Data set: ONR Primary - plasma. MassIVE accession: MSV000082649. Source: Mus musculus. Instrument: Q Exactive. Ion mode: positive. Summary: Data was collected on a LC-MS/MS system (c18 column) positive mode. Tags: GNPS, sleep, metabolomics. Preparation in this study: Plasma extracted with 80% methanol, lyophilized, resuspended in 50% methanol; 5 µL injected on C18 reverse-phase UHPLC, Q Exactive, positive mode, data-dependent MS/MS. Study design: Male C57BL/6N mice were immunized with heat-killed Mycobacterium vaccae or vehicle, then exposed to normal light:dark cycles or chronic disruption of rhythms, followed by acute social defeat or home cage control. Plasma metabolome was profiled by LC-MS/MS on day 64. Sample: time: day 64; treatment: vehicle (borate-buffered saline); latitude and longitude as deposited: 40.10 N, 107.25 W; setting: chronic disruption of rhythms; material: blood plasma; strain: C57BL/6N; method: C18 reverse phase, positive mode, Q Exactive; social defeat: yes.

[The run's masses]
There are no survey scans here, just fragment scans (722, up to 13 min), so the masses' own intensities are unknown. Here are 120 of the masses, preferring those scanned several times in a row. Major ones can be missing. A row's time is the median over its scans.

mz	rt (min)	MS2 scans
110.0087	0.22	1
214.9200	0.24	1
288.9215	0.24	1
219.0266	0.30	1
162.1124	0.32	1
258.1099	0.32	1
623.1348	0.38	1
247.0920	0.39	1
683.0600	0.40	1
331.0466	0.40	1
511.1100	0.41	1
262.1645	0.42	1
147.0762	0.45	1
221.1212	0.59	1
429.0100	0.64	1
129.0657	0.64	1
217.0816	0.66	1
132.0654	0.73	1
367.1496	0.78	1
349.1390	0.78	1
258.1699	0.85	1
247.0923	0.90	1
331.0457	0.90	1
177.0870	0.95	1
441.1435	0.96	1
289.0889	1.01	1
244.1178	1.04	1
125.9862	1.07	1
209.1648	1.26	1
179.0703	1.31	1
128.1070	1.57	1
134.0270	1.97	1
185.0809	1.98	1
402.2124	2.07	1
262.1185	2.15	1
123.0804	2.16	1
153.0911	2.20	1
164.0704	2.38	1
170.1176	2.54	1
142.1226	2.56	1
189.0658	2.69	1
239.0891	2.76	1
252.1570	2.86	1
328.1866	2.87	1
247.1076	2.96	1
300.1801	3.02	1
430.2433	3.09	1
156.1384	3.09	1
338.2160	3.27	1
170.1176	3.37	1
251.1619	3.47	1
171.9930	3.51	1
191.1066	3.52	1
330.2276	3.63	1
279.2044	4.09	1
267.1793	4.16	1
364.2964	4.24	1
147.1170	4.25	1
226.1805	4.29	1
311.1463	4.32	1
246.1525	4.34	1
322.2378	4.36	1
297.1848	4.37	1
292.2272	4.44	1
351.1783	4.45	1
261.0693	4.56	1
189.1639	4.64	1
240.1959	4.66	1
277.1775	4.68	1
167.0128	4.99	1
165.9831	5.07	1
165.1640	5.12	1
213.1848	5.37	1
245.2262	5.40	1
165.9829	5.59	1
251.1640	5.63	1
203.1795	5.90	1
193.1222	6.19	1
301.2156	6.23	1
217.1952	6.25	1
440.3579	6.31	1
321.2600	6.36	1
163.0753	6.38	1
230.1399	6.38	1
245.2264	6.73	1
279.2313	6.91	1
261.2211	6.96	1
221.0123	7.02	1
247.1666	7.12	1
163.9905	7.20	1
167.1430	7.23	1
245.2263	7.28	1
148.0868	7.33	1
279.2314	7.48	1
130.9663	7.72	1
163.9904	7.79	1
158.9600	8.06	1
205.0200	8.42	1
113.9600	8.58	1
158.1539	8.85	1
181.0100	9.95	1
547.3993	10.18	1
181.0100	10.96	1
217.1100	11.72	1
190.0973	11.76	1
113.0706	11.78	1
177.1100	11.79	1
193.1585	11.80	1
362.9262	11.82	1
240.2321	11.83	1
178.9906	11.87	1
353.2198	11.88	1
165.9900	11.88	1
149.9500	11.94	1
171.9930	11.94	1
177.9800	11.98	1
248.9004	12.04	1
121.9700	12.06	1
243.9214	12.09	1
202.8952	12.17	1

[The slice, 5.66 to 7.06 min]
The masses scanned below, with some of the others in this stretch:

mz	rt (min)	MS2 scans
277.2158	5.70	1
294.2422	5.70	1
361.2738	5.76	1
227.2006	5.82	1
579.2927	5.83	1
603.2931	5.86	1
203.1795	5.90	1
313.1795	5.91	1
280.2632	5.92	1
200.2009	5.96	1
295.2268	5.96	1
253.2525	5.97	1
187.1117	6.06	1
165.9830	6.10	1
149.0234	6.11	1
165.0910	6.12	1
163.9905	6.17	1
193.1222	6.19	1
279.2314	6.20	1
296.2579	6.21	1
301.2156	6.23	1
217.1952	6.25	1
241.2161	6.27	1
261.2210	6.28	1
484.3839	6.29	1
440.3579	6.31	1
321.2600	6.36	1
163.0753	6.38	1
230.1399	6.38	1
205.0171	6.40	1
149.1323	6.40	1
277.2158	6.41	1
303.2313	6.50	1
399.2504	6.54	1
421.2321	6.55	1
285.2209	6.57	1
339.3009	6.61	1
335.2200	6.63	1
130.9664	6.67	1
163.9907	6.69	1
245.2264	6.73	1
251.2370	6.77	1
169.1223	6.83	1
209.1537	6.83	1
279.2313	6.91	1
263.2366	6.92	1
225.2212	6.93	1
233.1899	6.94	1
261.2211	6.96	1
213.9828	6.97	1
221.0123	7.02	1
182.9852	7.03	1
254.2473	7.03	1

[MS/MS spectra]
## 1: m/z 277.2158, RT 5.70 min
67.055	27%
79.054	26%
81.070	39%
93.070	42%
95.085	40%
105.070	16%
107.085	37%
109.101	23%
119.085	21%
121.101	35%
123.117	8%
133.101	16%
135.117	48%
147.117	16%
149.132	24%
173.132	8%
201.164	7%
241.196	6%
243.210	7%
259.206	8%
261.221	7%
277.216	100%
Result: Assigned product ions: 135.117 C10H15+, 95.085 C7H11+, 93.070 C7H9+, 81.070 C6H9+. Composition C18H29O2+; not identified further.

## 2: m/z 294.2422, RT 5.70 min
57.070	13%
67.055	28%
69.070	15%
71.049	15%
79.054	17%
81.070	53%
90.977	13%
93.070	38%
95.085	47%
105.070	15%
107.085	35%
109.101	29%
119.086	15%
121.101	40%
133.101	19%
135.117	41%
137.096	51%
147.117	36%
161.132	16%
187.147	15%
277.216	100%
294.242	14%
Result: Fragment formulas: 277.216 C18H29O2+, 137.096 C9H13O+, 135.117 C10H15+, 121.101 C9H13+, 95.085 C7H11+, 81.070 C6H9+. Composition C18H32NO2+; not identified further.

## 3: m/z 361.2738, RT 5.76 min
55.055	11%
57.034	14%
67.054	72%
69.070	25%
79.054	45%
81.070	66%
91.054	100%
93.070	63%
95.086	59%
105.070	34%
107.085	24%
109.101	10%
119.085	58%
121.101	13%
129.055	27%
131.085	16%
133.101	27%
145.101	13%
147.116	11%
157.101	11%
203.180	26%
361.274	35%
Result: Composition C23H37O3+; not identified further.

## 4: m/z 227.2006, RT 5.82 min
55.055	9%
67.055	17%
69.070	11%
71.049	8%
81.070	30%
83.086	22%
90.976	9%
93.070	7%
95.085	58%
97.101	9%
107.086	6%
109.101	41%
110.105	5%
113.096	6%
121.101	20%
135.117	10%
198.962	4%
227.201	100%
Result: Fragment formulas: 109.101 C8H13+, 95.085 C7H11+. Composition C14H27O2+; not identified further.

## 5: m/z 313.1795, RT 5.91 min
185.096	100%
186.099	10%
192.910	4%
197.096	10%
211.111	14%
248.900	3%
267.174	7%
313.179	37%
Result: Fragments: 211.111 C15H15O+, 185.096 C13H13O+. Composition C20H25O3+; not identified further. Likely class: Prenol lipids.

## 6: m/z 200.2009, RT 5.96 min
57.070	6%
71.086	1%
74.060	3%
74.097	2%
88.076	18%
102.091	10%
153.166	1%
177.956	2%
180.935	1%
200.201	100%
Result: Fragments: 102.091 C5H12NO+, 88.076 C4H10NO+, 57.070 C4H9+. C12H26NO+; most likely C12H25NO as [M+H]+. No structure assigned. Likely class: Fatty Acyls.
Ranked candidates for C12H25NO [M+H]+: 38% Dodecanamide, CCCCCCCCCCCC(N)=O; 6% N,N-Dimethyldecanamide, CCCCCCCCCC(=O)N(C)C; 56% none of these

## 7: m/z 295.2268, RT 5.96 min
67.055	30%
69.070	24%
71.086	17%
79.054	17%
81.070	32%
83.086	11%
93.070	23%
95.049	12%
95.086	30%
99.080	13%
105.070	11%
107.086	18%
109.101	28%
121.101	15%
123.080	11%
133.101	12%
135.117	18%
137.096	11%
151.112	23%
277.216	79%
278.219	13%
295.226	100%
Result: Assigned product ions: 277.216 C18H29O2+, 95.086 C7H11+, 81.070 C6H9+, 67.055 C5H7+. Composition C18H31O3+; not identified further.

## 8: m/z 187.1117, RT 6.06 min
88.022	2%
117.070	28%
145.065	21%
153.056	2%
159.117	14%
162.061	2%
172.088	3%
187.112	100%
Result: Assigned ions: 145.065 C10H9O+, 117.070 C9H9+. Composition C13H15O+; not identified further.

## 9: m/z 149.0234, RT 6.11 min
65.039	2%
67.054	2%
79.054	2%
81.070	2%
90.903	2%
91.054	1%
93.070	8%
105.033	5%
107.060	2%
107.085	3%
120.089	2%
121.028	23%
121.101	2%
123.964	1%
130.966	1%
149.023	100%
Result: Assigned product ions: 121.028 C7H5O2+, 105.033 C7H5O+, 65.039 C5H5+. Composition C8H5O3+; not identified further.

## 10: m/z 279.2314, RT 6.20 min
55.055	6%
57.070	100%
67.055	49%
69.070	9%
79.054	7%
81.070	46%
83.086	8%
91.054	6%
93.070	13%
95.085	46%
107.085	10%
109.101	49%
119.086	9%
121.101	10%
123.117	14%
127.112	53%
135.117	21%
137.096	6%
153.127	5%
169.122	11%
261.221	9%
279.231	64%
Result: Assigned product ions: 127.112 C8H15O+, 109.101 C8H13+, 67.055 C5H7+, 57.070 C4H9+. Composition C18H31O2+; not identified further.

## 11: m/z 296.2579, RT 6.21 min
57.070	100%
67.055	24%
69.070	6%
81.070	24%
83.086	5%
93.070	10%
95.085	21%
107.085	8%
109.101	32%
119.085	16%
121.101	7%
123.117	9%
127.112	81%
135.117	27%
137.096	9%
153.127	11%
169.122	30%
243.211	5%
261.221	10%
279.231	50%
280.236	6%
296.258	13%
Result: Assigned ions: 279.231 C18H31O2+, 127.112 C8H15O+, 57.070 C4H9+. Composition C18H34NO2+; not identified further.

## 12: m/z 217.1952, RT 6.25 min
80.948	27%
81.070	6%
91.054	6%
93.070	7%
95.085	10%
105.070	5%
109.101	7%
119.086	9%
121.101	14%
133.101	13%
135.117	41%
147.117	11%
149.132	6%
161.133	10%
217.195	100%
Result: Fragments: 147.117 C11H15+, 135.117 C10H15+, 133.101 C10H13+, 121.101 C9H13+. Composition C16H25+; not identified further.

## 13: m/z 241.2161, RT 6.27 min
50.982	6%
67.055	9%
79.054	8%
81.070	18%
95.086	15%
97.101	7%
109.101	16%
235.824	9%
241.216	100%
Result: Assigned product ions: 109.101 C8H13+, 95.086 C7H11+, 81.070 C6H9+, 67.055 C5H7+. Composition C15H29O2+; not identified further.

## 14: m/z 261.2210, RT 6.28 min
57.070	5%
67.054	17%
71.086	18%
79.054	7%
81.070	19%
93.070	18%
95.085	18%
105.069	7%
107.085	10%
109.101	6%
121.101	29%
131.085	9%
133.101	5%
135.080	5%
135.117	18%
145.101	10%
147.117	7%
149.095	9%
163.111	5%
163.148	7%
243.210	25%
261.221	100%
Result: Peaks explained: 243.210 C18H27+, 121.101 C9H13+. Composition C18H29O+; not identified further.

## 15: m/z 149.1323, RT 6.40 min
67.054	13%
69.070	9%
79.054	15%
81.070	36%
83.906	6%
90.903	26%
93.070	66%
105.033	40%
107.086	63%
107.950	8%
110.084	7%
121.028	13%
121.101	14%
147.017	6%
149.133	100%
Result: Assigned product ions: 107.086 C8H11+, 93.070 C7H9+, 81.070 C6H9+. Composition C11H17+; not identified further.

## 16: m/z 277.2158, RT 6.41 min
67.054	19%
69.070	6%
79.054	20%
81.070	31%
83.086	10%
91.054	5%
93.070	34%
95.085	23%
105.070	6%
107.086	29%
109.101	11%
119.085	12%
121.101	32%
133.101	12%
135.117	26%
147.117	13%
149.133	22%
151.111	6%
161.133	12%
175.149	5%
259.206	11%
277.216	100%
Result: Peaks explained: 135.117 C10H15+, 121.101 C9H13+, 107.086 C8H11+, 95.085 C7H11+, 93.070 C7H9+, 81.070 C6H9+. Composition C18H29O2+; not identified further.

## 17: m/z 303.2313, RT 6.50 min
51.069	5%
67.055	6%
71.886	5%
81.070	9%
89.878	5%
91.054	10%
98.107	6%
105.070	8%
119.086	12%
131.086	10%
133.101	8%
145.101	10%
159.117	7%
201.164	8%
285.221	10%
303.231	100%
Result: Fragment formulas: 131.086 C10H11+, 119.086 C9H11+. Composition C20H31O2+; not identified further.

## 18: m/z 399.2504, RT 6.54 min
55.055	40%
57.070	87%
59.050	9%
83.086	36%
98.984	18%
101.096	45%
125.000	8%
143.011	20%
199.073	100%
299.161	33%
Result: Assigned product ions: 199.073 C6H16O5P+, 101.096 C6H13O+, 57.070 C4H9+. Best structure, with high confidence: Tri(butoxyethyl)phosphate, CCCCOCCOP(=O)(OCCOCCCC)OCCOCCCC (C18H39O7P, [M+H]+). Likely class: Organic phosphoric acids and derivatives.
Ranked candidates for C18H39O7P [M+H]+: 97% Tri(butoxyethyl)phosphate, CCCCOCCOP(=O)(OCCOCCCC)OCCOCCCC; 3% none of these

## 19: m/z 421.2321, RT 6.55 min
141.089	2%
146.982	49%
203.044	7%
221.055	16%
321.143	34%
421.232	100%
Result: Elutes with scan 18, and the two masses fit one molecule, C18H39O7P, as [M+H]+ there and [M+Na]+ here. So this ion is probably C18H39NaO7P+.
Ranked candidates for C18H39O7P [M+Na]+: 17% Tri(butoxyethyl)phosphate, CCCCOCCOP(=O)(OCCOCCCC)OCCOCCCC; 83% none of these

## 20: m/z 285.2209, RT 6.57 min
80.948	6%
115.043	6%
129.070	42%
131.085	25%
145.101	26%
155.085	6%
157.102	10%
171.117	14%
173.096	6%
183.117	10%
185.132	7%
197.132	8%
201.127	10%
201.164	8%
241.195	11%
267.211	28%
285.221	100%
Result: Composition C20H29O+; not identified further.

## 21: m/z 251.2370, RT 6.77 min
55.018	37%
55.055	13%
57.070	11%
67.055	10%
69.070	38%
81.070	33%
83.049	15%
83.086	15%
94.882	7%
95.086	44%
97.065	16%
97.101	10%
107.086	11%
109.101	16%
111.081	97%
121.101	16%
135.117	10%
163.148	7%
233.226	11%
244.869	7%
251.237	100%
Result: Peaks explained: 111.081 C7H11O+, 95.086 C7H11+, 69.070 C5H9+, 55.018 C3H3O+. Composition C17H31O+; not identified further.

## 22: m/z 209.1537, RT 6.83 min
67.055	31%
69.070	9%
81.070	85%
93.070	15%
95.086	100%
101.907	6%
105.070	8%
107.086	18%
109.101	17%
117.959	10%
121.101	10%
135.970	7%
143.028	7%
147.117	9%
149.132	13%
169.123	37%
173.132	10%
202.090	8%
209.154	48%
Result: Assigned ions: 169.123 C10H17O2+, 95.086 C7H11+, 81.070 C6H9+. Composition C13H21O2+; not identified further.

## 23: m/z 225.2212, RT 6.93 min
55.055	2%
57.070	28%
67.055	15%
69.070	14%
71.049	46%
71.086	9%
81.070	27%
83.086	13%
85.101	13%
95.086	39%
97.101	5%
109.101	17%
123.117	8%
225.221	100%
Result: Fragment formulas: 109.101 C8H13+, 95.086 C7H11+, 81.070 C6H9+, 71.049 C4H7O+, 67.055 C5H7+, 57.070 C4H9+. Composition C15H29O+; not identified further.

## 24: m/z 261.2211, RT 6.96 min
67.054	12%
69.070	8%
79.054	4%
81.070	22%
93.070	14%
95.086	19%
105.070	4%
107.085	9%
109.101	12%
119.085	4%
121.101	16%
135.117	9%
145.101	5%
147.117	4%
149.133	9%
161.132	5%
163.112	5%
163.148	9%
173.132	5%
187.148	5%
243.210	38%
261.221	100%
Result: Fragment formulas: 243.210 C18H27+, 121.101 C9H13+, 95.086 C7H11+, 81.070 C6H9+. Composition C18H29O+; not identified further. Likely class: Fatty Acyls.

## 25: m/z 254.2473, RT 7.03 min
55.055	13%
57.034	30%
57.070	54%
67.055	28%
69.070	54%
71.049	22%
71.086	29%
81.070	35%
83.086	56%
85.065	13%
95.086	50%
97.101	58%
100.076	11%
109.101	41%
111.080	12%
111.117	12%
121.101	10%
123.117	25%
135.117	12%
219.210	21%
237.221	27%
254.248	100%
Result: Fragment formulas: 109.101 C8H13+, 97.101 C7H13+, 95.086 C7H11+, 83.086 C6H11+, 69.070 C5H9+, 57.070 C4H9+. Composition C16H32NO+; not identified further. Likely class: Fatty Acyls.

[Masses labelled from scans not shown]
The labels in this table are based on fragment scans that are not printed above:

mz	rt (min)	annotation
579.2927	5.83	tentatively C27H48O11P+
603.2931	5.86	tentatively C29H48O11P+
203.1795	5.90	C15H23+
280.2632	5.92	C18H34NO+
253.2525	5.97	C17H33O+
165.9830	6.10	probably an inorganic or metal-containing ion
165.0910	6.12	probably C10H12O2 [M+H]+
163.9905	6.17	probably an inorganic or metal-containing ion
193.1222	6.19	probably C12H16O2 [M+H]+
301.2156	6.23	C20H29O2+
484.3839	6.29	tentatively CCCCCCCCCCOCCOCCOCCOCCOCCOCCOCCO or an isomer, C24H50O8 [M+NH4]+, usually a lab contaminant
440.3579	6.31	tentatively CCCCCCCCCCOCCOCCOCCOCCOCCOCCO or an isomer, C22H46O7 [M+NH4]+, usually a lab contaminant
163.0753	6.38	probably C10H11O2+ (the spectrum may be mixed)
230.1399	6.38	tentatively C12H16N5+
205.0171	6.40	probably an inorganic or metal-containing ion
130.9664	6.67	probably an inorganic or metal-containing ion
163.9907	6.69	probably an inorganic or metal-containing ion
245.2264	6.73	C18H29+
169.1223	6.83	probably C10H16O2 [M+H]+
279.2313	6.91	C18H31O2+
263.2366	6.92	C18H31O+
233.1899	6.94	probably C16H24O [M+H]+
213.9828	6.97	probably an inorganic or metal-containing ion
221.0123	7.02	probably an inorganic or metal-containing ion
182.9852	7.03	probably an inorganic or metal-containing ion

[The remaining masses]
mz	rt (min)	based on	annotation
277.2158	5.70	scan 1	C18H29O2+
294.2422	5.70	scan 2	C18H32NO2+
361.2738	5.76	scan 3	C23H37O3+
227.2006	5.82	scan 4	C14H27O2+
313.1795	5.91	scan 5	C20H25O3+
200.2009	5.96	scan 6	probably C12H25NO [M+H]+
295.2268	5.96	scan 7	C18H31O3+
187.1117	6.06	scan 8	C13H15O+
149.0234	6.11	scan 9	C8H5O3+
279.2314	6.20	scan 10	C18H31O2+
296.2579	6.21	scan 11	C18H34NO2+
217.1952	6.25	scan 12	C16H25+
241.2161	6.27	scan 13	C15H29O2+
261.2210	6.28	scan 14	C18H29O+
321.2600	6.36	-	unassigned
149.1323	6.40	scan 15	C11H17+
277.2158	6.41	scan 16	C18H29O2+
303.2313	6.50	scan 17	C20H31O2+
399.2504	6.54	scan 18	Tri(butoxyethyl)phosphate, C18H39O7P [M+H]+, usually a lab contaminant
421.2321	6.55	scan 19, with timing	probably [M+Na]+ of the molecule that gives 399.2504 (Tri(butoxyethyl)phosphate), usually a lab contaminant
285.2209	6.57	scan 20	C20H29O+
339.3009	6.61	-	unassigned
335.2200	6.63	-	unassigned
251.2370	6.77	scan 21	C17H31O+
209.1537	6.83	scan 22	C13H21O2+
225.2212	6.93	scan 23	C15H29O+
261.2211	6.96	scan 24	C18H29O+
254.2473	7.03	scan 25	C16H32NO+

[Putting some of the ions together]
- At 6.54 min, 2 masses probably come from one molecule, Tri(butoxyethyl)phosphate (C18H39O7P), usually a lab contaminant: 399.2504 [M+H]+ and 421.2321 [M+Na]+.